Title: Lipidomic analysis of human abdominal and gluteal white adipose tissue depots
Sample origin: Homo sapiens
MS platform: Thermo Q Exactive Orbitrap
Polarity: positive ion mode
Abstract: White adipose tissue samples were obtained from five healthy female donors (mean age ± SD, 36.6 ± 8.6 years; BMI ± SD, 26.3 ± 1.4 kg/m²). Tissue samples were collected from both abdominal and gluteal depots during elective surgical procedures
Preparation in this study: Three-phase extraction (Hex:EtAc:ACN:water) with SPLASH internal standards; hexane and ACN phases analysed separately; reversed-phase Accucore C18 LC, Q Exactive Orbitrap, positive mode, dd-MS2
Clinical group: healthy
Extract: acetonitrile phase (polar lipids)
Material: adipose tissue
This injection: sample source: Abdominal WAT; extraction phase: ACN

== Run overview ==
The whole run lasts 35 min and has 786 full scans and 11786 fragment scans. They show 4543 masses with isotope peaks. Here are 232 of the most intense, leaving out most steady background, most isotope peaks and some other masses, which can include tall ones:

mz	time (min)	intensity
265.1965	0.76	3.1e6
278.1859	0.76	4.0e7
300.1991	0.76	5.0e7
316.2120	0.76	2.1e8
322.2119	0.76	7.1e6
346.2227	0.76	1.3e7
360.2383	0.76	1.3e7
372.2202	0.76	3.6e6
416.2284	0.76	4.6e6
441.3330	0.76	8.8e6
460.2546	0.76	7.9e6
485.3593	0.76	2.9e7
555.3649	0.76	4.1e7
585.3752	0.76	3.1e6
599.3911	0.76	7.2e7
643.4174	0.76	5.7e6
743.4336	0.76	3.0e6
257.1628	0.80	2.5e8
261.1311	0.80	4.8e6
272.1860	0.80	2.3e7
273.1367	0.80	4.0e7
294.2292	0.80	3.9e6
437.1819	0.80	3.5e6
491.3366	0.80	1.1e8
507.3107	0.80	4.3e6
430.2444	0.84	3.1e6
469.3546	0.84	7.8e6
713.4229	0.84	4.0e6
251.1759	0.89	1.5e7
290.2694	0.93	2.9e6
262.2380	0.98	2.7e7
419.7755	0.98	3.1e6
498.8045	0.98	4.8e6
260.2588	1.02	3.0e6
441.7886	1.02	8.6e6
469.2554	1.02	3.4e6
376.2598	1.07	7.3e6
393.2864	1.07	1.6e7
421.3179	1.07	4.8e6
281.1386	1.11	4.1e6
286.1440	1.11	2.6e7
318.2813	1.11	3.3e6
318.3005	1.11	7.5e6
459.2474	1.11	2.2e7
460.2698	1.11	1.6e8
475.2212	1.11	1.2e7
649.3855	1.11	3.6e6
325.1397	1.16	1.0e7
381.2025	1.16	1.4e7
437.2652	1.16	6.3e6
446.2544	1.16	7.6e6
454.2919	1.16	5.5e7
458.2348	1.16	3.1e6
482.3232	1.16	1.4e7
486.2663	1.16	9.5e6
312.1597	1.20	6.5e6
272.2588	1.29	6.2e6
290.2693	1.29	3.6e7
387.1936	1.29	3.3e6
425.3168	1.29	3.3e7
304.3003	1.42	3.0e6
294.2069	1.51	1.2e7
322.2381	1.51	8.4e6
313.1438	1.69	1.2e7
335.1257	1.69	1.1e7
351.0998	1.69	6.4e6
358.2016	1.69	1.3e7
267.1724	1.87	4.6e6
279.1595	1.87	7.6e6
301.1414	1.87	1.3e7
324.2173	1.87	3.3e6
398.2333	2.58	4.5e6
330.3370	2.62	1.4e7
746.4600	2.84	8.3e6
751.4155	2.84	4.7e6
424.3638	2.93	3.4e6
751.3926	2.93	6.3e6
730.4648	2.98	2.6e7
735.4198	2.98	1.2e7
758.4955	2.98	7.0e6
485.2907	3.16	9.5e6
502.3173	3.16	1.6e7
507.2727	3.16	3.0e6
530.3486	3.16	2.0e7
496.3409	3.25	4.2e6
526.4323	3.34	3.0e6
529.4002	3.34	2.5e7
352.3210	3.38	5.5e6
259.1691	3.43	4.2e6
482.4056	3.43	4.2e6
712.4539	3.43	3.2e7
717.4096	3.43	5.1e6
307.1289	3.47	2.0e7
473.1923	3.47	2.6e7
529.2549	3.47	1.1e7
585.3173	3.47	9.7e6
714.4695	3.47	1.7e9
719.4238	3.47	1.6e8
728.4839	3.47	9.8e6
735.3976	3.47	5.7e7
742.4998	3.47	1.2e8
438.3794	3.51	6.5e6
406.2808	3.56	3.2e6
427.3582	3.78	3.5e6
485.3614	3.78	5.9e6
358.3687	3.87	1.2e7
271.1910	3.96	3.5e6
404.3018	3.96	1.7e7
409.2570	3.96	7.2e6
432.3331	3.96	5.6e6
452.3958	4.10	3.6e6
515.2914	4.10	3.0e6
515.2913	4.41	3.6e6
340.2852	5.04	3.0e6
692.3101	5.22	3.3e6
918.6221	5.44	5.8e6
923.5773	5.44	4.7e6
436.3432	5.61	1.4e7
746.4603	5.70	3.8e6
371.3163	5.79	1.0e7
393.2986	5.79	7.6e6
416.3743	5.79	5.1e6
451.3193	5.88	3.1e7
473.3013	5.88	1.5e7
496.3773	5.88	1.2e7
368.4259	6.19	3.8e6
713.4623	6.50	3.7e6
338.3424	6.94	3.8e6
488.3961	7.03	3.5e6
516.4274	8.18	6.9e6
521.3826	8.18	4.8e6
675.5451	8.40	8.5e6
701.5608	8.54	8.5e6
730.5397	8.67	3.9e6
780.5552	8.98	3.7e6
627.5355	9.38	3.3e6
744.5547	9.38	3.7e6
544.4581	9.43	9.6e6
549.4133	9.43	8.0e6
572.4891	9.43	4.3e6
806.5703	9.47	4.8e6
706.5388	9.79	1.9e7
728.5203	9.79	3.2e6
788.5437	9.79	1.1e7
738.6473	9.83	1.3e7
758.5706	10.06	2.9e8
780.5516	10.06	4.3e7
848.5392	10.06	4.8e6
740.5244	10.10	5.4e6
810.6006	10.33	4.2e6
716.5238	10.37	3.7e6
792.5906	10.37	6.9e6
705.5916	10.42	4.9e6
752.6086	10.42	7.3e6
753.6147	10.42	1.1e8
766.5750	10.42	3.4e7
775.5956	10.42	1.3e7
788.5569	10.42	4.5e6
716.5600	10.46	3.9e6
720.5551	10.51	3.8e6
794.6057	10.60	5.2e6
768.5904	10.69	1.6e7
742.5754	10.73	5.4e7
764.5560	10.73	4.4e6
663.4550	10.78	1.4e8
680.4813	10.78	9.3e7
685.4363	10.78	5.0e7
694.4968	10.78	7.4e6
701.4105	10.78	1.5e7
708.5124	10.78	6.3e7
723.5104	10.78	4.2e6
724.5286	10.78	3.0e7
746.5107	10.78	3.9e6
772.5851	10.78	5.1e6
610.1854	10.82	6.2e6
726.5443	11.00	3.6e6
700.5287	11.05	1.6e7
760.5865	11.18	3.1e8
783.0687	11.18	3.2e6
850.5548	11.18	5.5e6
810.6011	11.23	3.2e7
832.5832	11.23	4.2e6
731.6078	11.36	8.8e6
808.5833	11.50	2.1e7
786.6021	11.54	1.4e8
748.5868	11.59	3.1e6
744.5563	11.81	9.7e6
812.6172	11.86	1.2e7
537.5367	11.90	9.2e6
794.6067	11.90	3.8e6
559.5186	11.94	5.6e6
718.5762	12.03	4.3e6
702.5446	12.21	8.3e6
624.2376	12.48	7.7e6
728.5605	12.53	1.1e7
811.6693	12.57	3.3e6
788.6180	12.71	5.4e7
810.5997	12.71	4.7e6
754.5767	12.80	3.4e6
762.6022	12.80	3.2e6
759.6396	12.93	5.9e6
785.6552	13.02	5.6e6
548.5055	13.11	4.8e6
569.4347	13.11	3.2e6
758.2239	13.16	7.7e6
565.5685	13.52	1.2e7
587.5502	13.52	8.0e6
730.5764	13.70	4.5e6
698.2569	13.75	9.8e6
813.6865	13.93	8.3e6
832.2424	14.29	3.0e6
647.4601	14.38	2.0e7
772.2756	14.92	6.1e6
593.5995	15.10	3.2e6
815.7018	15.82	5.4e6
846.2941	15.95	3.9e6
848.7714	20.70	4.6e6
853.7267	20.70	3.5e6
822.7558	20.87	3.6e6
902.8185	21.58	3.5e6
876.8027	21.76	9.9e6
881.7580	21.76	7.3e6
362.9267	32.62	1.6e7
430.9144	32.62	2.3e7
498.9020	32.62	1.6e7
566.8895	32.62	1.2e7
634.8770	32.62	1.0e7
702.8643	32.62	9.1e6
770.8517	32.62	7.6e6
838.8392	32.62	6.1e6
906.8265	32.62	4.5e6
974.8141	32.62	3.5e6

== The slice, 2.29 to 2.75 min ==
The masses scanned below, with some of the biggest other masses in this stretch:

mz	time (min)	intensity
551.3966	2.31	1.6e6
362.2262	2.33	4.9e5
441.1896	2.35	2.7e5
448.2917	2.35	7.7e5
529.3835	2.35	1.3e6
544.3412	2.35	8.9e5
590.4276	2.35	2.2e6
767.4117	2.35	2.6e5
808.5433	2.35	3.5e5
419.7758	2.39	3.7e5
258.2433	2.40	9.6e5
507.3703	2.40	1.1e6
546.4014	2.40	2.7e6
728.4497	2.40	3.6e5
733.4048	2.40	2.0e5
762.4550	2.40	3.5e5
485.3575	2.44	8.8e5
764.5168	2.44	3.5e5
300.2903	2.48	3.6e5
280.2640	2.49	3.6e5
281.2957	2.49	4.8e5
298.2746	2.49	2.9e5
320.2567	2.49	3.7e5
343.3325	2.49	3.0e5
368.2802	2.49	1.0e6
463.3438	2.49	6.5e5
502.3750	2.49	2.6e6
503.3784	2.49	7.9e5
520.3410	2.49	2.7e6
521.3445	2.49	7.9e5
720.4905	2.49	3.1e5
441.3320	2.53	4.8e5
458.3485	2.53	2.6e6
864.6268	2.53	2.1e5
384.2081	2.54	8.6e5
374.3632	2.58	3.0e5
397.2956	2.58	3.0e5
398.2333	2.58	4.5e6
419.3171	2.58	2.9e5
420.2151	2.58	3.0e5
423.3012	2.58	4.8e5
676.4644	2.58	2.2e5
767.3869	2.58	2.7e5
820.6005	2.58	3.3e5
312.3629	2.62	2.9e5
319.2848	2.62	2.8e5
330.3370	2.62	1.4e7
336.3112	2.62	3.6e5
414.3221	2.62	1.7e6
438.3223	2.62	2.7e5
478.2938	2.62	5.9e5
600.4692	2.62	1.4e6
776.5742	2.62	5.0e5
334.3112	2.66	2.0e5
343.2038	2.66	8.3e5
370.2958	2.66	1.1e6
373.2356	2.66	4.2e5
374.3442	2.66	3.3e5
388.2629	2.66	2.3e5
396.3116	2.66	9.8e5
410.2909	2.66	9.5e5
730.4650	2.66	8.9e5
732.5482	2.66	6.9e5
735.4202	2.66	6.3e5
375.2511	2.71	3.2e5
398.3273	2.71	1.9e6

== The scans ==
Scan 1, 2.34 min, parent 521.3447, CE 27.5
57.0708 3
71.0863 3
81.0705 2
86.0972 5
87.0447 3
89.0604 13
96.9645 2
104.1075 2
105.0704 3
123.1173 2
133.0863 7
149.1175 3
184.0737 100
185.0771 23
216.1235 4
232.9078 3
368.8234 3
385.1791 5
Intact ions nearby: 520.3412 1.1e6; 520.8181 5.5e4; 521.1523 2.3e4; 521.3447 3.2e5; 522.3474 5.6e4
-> Likely the lipid LPC 18:2 (C26H50NO7P, [M+H]+). The selected precursor is its M+1 isotope peak.

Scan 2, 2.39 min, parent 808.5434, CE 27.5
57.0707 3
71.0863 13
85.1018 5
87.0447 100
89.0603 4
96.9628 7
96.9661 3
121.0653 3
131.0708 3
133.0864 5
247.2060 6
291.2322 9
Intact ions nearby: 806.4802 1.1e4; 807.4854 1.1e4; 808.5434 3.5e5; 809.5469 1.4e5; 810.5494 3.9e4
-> [M+NH4]+ of C41H74O14, probably CCCCCCCCCc1ccc(OCCOCCOCCOCCOCCOCCOCCOCCOCCOCCOCCOCCOC(C)=O)cc1. Likely class: Phenol ethers.
Chance of each structure for C41H74O14 [M+NH4]+: CCCCCCCCCc1ccc(OCCOCCOCCOCCOCCOCCOCCOCCOCCOCCOCCOCCOC(C)=O)cc1 (0.74); not listed (0.26)
Assigned peaks: 71.0863 = C5H11+; 85.1018 = C6H13+; 87.0447 = C4H7O2+; 133.0864 = C6H13O3+; 247.2060 = C17H27O+; 291.2322 = C19H31O2+

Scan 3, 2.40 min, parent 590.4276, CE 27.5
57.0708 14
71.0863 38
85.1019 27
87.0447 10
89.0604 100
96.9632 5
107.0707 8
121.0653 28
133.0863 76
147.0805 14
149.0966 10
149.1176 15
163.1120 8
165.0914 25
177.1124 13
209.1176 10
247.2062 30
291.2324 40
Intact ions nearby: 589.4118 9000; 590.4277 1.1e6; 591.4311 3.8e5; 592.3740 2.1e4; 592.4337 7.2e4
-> Tentatively CCCCCCCCCc1ccc(OCCOCCOCCOCCOCCOCCOCCOCCO)cc1 or a related isomer (C31H56O9, [M+NH4]+).
Chance of each structure for C31H56O9 [M+NH4]+: CCCCCCCCCc1ccc(OCCOCCOCCOCCOCCOCCOCCOCCO)cc1 (0.30); CCCCCCC(C)(C)c1ccc(OCCOCCOCCOCCOCCOCCOCCOCCO)cc1 (0.20); not listed (0.50)
Assigned peaks: 57.0708 = C4H9+; 71.0863 = C5H11+; 85.1019 = C6H13+; 87.0447 = C4H7O2+; 107.0707 = C4H11O3+; 121.0653 = C8H9O+; 147.0805 = C10H11O+; 149.0966 = C10H13O+; 149.1176 = C7H17O3+; 163.1120 = C11H15O+; 165.0914 = C10H13O2+; 209.1176 = C12H17O3+; 247.2062 = C17H27O+; 291.2324 = C19H31O2+

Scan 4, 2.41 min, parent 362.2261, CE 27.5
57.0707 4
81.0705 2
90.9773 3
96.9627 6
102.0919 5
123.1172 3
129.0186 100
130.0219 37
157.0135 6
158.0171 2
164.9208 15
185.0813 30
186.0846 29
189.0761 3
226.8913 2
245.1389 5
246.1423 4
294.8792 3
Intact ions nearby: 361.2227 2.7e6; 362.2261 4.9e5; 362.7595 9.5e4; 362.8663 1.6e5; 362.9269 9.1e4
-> [M+H]+ of C18H32O7, probably Tributyl citrate, CCCCOC(=O)CC(O)(CC(=O)OCCCC)C(=O)OCCCC. Likely class: Carboxylic acids and derivatives. The selected precursor is its M+1 isotope peak.

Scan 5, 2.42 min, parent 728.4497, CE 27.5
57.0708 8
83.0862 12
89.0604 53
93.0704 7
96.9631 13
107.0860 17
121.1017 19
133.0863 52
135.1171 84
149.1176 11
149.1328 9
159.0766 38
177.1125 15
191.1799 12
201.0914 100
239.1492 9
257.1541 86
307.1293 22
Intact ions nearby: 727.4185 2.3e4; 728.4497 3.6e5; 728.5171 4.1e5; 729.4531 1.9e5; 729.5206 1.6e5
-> Candidate ion formulas, none certain: C40H62N3O9+ 0.31. Low-mass fragments fit 159.0766 C6H11N2O3+, 149.1328 C11H17+, 149.1176 C7H17O3+, 135.1171 C10H15+, 133.0863 C6H13O3+, 121.1017 C9H13+, 107.0860 C8H11+, 93.0704 C7H9+, 89.0604 C4H9O2+, 83.0862 C6H11+. Possible markers: 133.0863 (polyethylene glycol unit), 89.0604 (polyethylene glycol unit). The spectrum may be mixed.

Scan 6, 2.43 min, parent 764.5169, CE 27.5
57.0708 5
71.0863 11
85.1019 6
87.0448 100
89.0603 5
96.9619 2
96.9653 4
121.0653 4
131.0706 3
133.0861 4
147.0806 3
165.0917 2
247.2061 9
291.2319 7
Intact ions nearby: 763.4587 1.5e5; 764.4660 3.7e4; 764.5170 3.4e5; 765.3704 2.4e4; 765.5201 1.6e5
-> [M+NH4]+ of C39H70O13; best candidate, uncertain: CCCCCCCCCc1ccc(OCCOCCOCCOCCOCCOCCOCCOCCOCCOCCOCCOC(C)=O)cc1. Likely class: Phenol ethers.
Chance of each structure for C39H70O13 [M+NH4]+: CCCCCCCCCc1ccc(OCCOCCOCCOCCOCCOCCOCCOCCOCCOCCOCCOC(C)=O)cc1 (0.66); not listed (0.34)
Assigned peaks: 57.0708 = C4H9+; 71.0863 = C5H11+; 85.1019 = C6H13+; 87.0448 = C4H7O2+; 89.0603 = C4H9O2+; 247.2061 = C17H27O+; 291.2319 = C19H31O2+

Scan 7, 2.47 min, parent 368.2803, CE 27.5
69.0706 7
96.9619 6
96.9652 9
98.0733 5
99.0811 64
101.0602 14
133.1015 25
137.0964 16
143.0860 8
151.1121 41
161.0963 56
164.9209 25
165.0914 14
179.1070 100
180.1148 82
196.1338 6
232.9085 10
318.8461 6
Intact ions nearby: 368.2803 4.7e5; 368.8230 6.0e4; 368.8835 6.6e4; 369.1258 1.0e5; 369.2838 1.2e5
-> Tentative composition C21H38NO4+.
Assigned peaks: 69.0706 = C5H9+; 99.0811 = C6H11O+; 101.0602 = C5H9O2+; 133.1015 = C10H13+; 137.0964 = C9H13O+; 143.0860 = C11H11+; 151.1121 = C10H15O+; 161.0963 = C11H13O+; 165.0914 = C10H13O2+; 179.1070 = C11H15O2+; 180.1148 = C11H16O2+•; 196.1338 = C11H18NO2+

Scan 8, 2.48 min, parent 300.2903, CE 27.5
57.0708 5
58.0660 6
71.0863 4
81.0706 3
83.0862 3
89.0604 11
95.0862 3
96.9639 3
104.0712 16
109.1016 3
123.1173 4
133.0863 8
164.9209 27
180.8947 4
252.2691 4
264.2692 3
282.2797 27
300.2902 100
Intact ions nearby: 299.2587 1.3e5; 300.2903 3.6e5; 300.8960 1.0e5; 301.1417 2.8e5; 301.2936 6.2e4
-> C18H38NO2+; most likely C18H37NO2 as [M+H]+. No structure assigned.
Assigned peaks: 57.0708 = C4H9+; 58.0660 = C3H8N+; 71.0863 = C5H11+; 81.0706 = C6H9+; 83.0862 = C6H11+; 95.0862 = C7H11+; 104.0712 = C4H10NO2+; 109.1016 = C8H13+; 123.1173 = C9H15+; 252.2691 = C17H34N+ (CH4O2 lost); 264.2692 = C18H34N+ (2 H2O lost); 282.2797 = C18H36NO+ (H2O lost); 300.2902 = C18H38NO2+ (precursor)

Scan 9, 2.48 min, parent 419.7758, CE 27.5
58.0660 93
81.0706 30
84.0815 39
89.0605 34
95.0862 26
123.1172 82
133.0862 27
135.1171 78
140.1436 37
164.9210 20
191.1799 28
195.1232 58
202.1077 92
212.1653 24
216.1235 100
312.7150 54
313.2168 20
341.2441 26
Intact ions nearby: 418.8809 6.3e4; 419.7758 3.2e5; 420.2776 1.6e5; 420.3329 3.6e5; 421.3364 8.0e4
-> Low-mass fragments fit 140.1436 C9H18N+, 135.1171 C10H15+, 133.0862 C6H13O3+, 123.1172 C9H15+, 95.0862 C7H11+, 89.0605 C4H9O2+, 84.0815 C5H10N+, 81.0706 C6H9+. Possible markers: 133.0862 (polyethylene glycol unit), 89.0605 (polyethylene glycol unit), 84.0815 (lysine or pipecolate immonium).

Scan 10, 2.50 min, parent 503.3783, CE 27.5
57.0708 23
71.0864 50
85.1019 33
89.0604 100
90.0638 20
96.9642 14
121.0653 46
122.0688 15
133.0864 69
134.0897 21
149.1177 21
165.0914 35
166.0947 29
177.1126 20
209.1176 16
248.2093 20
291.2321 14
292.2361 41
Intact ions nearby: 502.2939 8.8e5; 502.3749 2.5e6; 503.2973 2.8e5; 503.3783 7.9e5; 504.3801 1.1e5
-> C27H52NO7+; most likely C27H48O7 as [M+NH4]+. No structure assigned. The selected precursor is its M+1 isotope peak.

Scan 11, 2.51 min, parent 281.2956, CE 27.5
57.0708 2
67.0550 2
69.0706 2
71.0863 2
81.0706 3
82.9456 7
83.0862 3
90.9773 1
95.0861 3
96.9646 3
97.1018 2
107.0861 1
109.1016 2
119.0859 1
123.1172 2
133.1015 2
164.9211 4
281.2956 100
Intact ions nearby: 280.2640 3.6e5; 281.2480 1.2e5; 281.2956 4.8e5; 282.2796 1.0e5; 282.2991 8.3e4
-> Low-mass fragments fit 123.1172 C9H15+, 109.1016 C8H13+, 97.1018 C7H13+, 95.0861 C7H11+, 83.0862 C6H11+, 81.0706 C6H9+, 71.0863 C5H11+, 69.0706 C5H9+.

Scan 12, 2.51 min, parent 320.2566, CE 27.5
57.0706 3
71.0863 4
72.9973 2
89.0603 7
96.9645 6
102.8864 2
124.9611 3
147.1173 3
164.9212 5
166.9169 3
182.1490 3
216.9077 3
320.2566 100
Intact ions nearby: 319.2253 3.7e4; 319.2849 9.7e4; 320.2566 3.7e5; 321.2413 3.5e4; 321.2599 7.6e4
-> The ion is C18H35NNaO2+. Another ion of the same compound would help confirm this.

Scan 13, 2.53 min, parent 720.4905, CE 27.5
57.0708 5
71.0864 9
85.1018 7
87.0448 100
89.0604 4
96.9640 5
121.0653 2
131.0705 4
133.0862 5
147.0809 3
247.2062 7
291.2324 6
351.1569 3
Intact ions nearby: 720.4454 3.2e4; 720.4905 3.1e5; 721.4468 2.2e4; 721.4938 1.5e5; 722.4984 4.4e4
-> [M+NH4]+ of C37H66O12, probably CCCCCCCCCc1ccc(OCCOCCOCCOCCOCCOCCOCCOCCOCCOCCOC(C)=O)cc1.
Chance of each structure for C37H66O12 [M+NH4]+: CCCCCCCCCc1ccc(OCCOCCOCCOCCOCCOCCOCCOCCOCCOCCOC(C)=O)cc1 (0.74); not listed (0.26)
Assigned peaks: 57.0708 = C4H9+; 71.0864 = C5H11+; 85.1018 = C6H13+; 87.0448 = C4H7O2+; 89.0604 = C4H9O2+; 131.0705 = C6H11O3+; 133.0862 = C6H13O3+; 247.2062 = C17H27O+; 291.2324 = C19H31O2+

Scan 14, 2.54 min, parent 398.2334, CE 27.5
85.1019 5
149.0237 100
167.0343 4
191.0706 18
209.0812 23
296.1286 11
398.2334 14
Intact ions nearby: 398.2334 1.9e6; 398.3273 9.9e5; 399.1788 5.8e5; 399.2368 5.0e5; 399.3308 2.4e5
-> [M+H]+ of C24H31NO4; best candidate, uncertain: Diethylamino hydroxybenzoyl hexyl benzoate, CCCCCCOC(=O)c1ccccc1C(=O)c1ccc(N(CC)CC)cc1O. Likely class: Benzene and substituted derivatives.
Chance of each structure for C24H31NO4 [M+H]+: Diethylamino hydroxybenzoyl hexyl benzoate, CCCCCCOC(=O)c1ccccc1C(=O)c1ccc(N(CC)CC)cc1O (0.62); hexyl 2-[3-(diethylamino)-2-hydroxybenzoyl]benzoate, CCCCCCOC(=O)c1ccccc1C(=O)c1cccc(N(CC)CC)c1O (0.04); not listed (0.34)
Assigned peaks: 85.1019 = C6H13+; 149.0237 = C8H5O3+; 167.0343 = C8H7O4+; 191.0706 = C11H11O3+; 209.0812 = C11H13O4+; 296.1286 = C18H18NO3+; 398.2334 = C24H32NO4+ (precursor)

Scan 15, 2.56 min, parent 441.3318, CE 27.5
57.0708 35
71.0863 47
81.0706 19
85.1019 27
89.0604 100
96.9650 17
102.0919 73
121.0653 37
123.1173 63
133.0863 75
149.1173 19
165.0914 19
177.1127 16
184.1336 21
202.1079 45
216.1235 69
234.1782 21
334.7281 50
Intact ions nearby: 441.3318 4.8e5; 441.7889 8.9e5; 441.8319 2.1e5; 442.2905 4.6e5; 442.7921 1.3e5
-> Candidate ion formulas, none certain: C24H45N2O5+ 0.20. Low-mass fragments fit 149.1173 C7H17O3+, 133.0863 C6H13O3+, 123.1173 C9H15+, 121.0653 C8H9O+, 102.0919 C5H12NO+, 89.0604 C4H9O2+, 85.1019 C6H13+, 81.0706 C6H9+. Possible markers: 133.0863 (polyethylene glycol unit), 89.0604 (polyethylene glycol unit). The spectrum may be mixed.

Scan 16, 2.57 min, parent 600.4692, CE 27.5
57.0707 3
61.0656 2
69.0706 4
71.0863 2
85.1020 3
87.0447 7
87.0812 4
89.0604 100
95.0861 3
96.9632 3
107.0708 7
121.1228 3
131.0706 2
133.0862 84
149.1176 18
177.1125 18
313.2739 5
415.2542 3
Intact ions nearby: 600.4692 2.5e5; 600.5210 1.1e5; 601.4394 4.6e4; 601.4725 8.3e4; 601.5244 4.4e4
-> [M+NH4]+ of C30H62O10; probably Polidocanol, CCCCCCCCCCCCOCCOCCOCCOCCOCCOCCOCCOCCOCCO or a near isomer. Likely class: Organooxygen compounds.
Assigned peaks: 87.0447 = C4H7O2+; 87.0812 = C5H11O+; 89.0604 = C4H9O2+; 107.0708 = C4H11O3+; 133.0862 = C6H13O3+; 149.1176 = C7H17O3+; 177.1125 = C8H17O4+; 313.2739 = C19H37O3+

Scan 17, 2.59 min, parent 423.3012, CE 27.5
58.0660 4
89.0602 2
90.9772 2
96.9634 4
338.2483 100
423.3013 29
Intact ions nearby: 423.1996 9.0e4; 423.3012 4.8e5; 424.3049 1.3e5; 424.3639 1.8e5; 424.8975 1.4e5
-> Candidate ion formulas, none certain: C27H39N2O2+ 0.70. The first would be C27H38N2O2 as [M+H]+. Under C27H39N2O2+: assigned ions: 338.2483 C23H32NO+, 58.0660 C3H8N+.

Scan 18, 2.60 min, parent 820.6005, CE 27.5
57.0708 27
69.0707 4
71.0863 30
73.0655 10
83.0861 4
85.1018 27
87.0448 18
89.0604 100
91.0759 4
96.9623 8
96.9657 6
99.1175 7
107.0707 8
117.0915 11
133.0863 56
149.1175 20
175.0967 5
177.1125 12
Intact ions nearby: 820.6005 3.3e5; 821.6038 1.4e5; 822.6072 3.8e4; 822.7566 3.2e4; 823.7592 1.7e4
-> C40H86NO15+; most likely C40H82O15 as [M+NH4]+. No structure assigned.
Assigned peaks: 57.0708 = C4H9+; 69.0707 = C5H9+; 71.0863 = C5H11+; 73.0655 = C4H9O+; 85.1018 = C6H13+; 87.0448 = C4H7O2+; 89.0604 = C4H9O2+; 99.1175 = C7H15+; 107.0707 = C4H11O3+; 117.0915 = C6H13O2+; 133.0863 = C6H13O3+; 149.1175 = C7H17O3+; 175.0967 = C8H15O4+; 177.1125 = C8H17O4+

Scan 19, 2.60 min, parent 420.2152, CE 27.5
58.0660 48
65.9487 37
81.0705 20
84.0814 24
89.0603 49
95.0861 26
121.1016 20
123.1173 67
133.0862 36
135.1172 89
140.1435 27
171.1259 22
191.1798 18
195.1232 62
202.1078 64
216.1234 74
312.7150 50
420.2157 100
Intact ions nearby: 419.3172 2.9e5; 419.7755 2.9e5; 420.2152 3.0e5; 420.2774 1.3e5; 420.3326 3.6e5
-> Comes out with scan 14, and the two masses fit one molecule, C24H31NO4, as [M+H]+ there and [M+Na]+ here. [M+Na]+ of C24H31NO4; best candidate, uncertain: Diethylamino hydroxybenzoyl hexyl benzoate, CCCCCCOC(=O)c1ccccc1C(=O)c1ccc(N(CC)CC)cc1O. Likely class: Benzene and substituted derivatives. Another ion of the same compound would help confirm this. The spectrum may be mixed.
Assigned peaks: 58.0660 = C3H8N+; 81.0705 = C6H9+; 84.0814 = C5H10N+; 95.0861 = C7H11+; 121.1016 = C9H13+; 123.1173 = C9H15+; 135.1172 = C10H15+; 140.1435 = C9H18N+; 191.1798 = C14H23+; 202.1078 = C9H16NO4+; 216.1234 = C10H18NO4+; 420.2157 = C24H31NNaO4+ (precursor)

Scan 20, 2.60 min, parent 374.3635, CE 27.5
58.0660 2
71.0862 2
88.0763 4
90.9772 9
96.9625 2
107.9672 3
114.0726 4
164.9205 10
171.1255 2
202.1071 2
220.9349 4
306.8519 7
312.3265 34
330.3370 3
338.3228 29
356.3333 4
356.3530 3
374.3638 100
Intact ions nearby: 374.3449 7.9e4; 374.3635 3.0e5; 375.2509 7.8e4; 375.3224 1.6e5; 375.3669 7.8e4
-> Tentatively 2-[hexadecyl-[2-(2-hydroxyethoxy)ethyl]amino]ethanol, CCCCCCCCCCCCCCCCN(CCO)CCOCCO or a related isomer (C22H47NO3, [M+H]+).

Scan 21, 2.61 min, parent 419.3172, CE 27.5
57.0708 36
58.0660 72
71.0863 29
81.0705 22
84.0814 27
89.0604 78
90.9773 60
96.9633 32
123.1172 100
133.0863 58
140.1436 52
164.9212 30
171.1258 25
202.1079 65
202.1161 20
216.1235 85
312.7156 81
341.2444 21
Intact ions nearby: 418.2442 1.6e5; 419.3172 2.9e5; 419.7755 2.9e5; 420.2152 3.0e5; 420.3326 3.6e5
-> Low-mass fragments fit 140.1436 C9H18N+, 133.0863 C6H13O3+, 123.1172 C9H15+, 89.0604 C4H9O2+, 84.0814 C5H10N+, 81.0705 C6H9+. Possible markers: 133.0863 (polyethylene glycol unit), 89.0604 (polyethylene glycol unit), 84.0814 (lysine or pipecolate immonium). The spectrum may be mixed.

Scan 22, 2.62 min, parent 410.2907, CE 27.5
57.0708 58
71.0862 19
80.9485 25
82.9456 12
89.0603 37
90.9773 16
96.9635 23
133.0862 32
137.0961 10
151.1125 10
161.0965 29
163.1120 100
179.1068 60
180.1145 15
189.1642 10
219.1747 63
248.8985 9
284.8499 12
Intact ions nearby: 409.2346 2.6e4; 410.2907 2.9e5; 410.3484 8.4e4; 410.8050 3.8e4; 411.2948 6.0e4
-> Tentative composition C23H40NO5+.
Assigned peaks: 57.0708 = C4H9+; 71.0862 = C5H11+; 137.0961 = C9H13O+; 151.1125 = C10H15O+; 161.0965 = C11H13O+; 163.1120 = C11H15O+; 179.1068 = C11H15O2+; 180.1145 = C11H16O2+•; 189.1642 = C14H21+; 219.1747 = C15H23O+

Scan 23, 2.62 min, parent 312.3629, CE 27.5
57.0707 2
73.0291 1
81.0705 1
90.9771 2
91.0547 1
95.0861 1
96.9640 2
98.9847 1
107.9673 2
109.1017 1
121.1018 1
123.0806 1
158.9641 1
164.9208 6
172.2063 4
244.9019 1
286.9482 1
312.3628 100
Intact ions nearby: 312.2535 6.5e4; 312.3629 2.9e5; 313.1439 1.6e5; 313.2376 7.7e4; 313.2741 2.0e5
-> Tentative composition C21H46N+. The call may need more than this one scan.

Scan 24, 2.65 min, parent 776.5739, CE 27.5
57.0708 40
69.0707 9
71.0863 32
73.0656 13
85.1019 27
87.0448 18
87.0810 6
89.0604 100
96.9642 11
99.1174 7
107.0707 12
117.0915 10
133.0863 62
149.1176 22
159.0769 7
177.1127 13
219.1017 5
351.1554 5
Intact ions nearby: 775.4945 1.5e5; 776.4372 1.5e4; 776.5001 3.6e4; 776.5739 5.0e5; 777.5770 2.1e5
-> C38H82NO14+; most likely C38H78O14 as [M+NH4]+. No structure assigned. Likely class: Organooxygen compounds.
Chance of each structure for C38H78O14 [M+NH4]+: CCCCCCCCCCCCOCCOCCOCCOCCOCCOCCOCCOCCOCCOCCOCCOCCOCCO (0.47); not listed (0.53)
Assigned peaks: 57.0708 = C4H9+; 69.0707 = C5H9+; 71.0863 = C5H11+; 73.0656 = C4H9O+; 85.1019 = C6H13+; 87.0448 = C4H7O2+; 87.0810 = C5H11O+; 89.0604 = C4H9O2+; 99.1174 = C7H15+; 107.0707 = C4H11O3+; 117.0915 = C6H13O2+; 133.0863 = C6H13O3+; 149.1176 = C7H17O3+; 177.1127 = C8H17O4+; 219.1017 = C13H15O3+

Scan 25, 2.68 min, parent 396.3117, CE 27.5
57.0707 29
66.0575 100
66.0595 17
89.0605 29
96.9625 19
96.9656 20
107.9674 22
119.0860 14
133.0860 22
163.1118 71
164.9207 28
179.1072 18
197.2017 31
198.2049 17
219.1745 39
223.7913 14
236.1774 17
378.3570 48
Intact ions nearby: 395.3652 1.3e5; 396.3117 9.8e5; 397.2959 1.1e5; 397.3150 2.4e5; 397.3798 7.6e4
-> Tentative composition C23H42NO4+. Some main peaks are unassigned, so the spectrum may be mixed.

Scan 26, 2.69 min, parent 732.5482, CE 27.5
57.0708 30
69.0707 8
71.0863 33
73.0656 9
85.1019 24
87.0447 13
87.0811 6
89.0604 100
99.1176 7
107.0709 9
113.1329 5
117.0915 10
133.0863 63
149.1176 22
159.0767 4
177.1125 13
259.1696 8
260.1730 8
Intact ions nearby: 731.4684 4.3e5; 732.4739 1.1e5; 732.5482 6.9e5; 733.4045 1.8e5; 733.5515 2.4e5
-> C36H78NO13+; most likely C36H74O13 as [M+NH4]+. No structure assigned. Likely class: Organooxygen compounds.
Chance of each structure for C36H74O13 [M+NH4]+: CCCCCCCCCCCCOCCOCCOCCOCCOCCOCCOCCOCCOCCOCCOCCOCCO (0.46); not listed (0.54)
Assigned peaks: 57.0708 = C4H9+; 69.0707 = C5H9+; 71.0863 = C5H11+; 73.0656 = C4H9O+; 85.1019 = C6H13+; 87.0447 = C4H7O2+; 87.0811 = C5H11O+; 89.0604 = C4H9O2+; 99.1176 = C7H15+; 107.0709 = C4H11O3+; 113.1329 = C8H17+; 117.0915 = C6H13O2+; 133.0863 = C6H13O3+; 149.1176 = C7H17O3+; 177.1125 = C8H17O4+; 259.1696 = C17H23O2+

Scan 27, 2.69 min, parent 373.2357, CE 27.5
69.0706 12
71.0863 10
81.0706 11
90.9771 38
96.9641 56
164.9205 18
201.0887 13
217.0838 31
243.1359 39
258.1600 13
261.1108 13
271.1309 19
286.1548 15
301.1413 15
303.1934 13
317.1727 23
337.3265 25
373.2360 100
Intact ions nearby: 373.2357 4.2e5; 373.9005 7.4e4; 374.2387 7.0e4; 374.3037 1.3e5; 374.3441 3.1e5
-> Tentative composition C21H34NaO4+. This scan alone may not settle the call.
Assigned peaks: 69.0706 = C5H9+; 71.0863 = C5H11+; 81.0706 = C6H9+; 201.0887 = C11H14NaO2+; 217.0838 = C11H14NaO3+; 243.1359 = C14H20NaO2+; 258.1600 = C15H23NaO2+•; 261.1108 = C13H18NaO4+; 271.1309 = C15H20NaO3+; 286.1548 = C16H23NaO3+•; 301.1413 = C16H22NaO4+ (C5H12 lost); 303.1934 = C17H28NaO3+ (C4H6O lost); 317.1727 = C17H26NaO4+ (C4H8 lost); 373.2360 = C21H34NaO4+ (precursor)

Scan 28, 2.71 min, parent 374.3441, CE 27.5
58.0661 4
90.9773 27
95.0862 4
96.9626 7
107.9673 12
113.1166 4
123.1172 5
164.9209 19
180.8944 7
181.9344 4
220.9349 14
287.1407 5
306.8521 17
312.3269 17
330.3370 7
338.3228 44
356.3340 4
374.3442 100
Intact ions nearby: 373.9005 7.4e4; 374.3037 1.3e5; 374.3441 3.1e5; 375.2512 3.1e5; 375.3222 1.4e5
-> Mass differences fit 2 H2O to 338.3228. Low-mass fragments fit 123.1172 C9H15+, 95.0862 C7H11+. The spectrum may be mixed.

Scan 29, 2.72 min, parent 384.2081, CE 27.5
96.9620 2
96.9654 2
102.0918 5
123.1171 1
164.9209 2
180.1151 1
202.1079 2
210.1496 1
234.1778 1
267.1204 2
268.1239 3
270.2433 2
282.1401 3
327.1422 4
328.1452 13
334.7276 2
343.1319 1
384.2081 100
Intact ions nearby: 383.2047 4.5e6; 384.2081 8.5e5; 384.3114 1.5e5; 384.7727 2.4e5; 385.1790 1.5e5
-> The ion is C18H32NaO7+. The selected precursor is its M+1 isotope peak.

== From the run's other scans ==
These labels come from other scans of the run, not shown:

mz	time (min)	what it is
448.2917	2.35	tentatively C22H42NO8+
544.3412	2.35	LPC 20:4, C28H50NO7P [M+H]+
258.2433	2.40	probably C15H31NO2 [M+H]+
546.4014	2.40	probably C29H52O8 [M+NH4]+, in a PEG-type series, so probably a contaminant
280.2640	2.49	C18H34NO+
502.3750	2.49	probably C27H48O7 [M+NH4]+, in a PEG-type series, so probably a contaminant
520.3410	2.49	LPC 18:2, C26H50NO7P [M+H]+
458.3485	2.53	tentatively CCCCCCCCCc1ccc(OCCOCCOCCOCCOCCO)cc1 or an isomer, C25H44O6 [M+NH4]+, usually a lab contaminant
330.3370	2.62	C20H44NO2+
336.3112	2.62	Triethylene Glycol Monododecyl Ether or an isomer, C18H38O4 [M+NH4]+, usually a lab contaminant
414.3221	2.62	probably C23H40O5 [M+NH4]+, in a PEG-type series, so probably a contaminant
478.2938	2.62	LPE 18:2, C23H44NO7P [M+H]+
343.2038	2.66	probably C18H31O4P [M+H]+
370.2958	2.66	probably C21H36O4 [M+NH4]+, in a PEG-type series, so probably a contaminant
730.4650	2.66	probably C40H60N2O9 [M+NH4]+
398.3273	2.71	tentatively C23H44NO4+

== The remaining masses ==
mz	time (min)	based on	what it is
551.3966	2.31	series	likely a PEG-type polymer or detergent, in a series with steps of C2H4O
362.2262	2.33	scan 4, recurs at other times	perhaps an isotope peak of C18H33O7+ (perhaps background, or a peak's tail)
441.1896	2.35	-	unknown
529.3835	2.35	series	likely a PEG-type polymer or detergent, in a series with steps of C2H4O
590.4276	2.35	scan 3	tentatively CCCCCCCCCc1ccc(OCCOCCOCCOCCOCCOCCOCCOCCO)cc1 or an isomer, C31H56O9 [M+NH4]+, usually a lab contaminant
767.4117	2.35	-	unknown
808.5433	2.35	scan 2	likely CCCCCCCCCc1ccc(OCCOCCOCCOCCOCCOCCOCCOCCOCCOCCOCCOCCOC(C)=O)cc1, C41H74O14 [M+NH4]+, usually a lab contaminant
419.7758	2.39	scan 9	unknown
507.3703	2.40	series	likely a PEG-type polymer or detergent, in a series with steps of C2H4O
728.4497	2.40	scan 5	unknown
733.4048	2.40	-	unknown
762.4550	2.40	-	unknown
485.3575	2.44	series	likely a PEG-type polymer or detergent, in a series with steps of C2H4O
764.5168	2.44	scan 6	tentatively CCCCCCCCCc1ccc(OCCOCCOCCOCCOCCOCCOCCOCCOCCOCCOCCOC(C)=O)cc1, C39H70O13 [M+NH4]+, usually a lab contaminant
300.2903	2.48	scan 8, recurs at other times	probably C18H37NO2 [M+H]+ (perhaps background, or a peak's tail)
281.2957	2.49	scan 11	unknown
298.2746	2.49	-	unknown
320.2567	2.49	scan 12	probably C18H35NNaO2+
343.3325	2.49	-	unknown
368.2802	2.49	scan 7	tentatively C21H38NO4+
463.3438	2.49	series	likely a PEG-type polymer or detergent, in a series with steps of C2H4O
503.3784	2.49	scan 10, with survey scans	probably an isotope peak of 502.3750
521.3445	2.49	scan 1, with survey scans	probably an isotope peak of 520.3410
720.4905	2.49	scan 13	likely CCCCCCCCCc1ccc(OCCOCCOCCOCCOCCOCCOCCOCCOCCOCCOC(C)=O)cc1, C37H66O12 [M+NH4]+, usually a lab contaminant
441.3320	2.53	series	likely a PEG-type polymer or detergent, in a series with steps of C2H4O
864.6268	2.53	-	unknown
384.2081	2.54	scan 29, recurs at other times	perhaps an isotope peak of C18H32NaO7+ (perhaps background, or a peak's tail)
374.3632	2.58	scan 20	tentatively 2-[hexadecyl-[2-(2-hydroxyethoxy)ethyl]amino]ethanol or an isomer, C22H47NO3 [M+H]+, usually a lab contaminant
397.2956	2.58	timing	probably [M+H]+ of the molecule that gives 414.3221 (C23H40O5), in a PEG-type series, so probably a contaminant
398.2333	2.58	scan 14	tentatively Diethylamino hydroxybenzoyl hexyl benzoate, C24H31NO4 [M+H]+
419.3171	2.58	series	likely a PEG-type polymer or detergent, in a series with steps of C2H4O
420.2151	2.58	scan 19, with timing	probably [M+Na]+ of the molecule that gives 398.2333 (tentatively Diethylamino hydroxybenzoyl hexyl benzoate)
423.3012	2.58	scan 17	unknown
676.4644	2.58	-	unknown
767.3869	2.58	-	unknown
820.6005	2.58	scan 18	probably C40H82O15 [M+NH4]+, in a PEG-type series, so probably a contaminant
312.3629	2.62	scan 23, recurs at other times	tentatively C21H46N+ (perhaps background, or a peak's tail)
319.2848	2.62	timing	probably [M+H]+ of the molecule that gives 336.3112 (Triethylene Glycol Monododecyl Ether or an isomer), usually a lab contaminant
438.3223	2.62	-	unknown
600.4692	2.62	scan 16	likely Polidocanol or an isomer, C30H62O10 [M+NH4]+, usually a lab contaminant
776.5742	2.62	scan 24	probably C38H78O14 [M+NH4]+, in a PEG-type series, so probably a contaminant
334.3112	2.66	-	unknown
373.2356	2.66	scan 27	tentatively C21H34NaO4+
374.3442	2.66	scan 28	unknown
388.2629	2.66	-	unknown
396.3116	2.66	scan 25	tentatively C23H42NO4+ (the spectrum may be mixed)
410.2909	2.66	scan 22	tentatively C23H40NO5+
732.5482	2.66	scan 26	probably C36H74O13 [M+NH4]+, in a PEG-type series, so probably a contaminant
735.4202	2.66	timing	probably [M+Na]+ of the molecule that gives 730.4650 (C40H60N2O9)
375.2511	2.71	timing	probably [M+Na]+ of the molecule that gives 370.2958 (C21H36O4), in a PEG-type series, so probably a contaminant

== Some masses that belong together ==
- At 2.58 min, 2 masses probably come from one molecule, tentatively Diethylamino hydroxybenzoyl hexyl benzoate (C24H31NO4): 398.2333 [M+H]+ and 420.2151 [M+Na]+.
- At 2.62 min, 2 masses probably come from one molecule, Triethylene Glycol Monododecyl Ether or an isomer (C18H38O4), usually a lab contaminant: 336.3112 [M+NH4]+ and 319.2848 [M+H]+.
- At 2.62 min, 2 masses probably come from one molecule, C23H40O5, in a PEG-type series, so probably a contaminant: 414.3221 [M+NH4]+ and 397.2956 [M+H]+.
- At 2.66 min, 2 masses probably come from one molecule, C21H36O4, in a PEG-type series, so probably a contaminant: 370.2958 [M+NH4]+ and 375.2511 [M+Na]+.
- At 2.66 min, 2 masses probably come from one molecule, C40H60N2O9: 730.4650 [M+NH4]+ and 735.4202 [M+Na]+.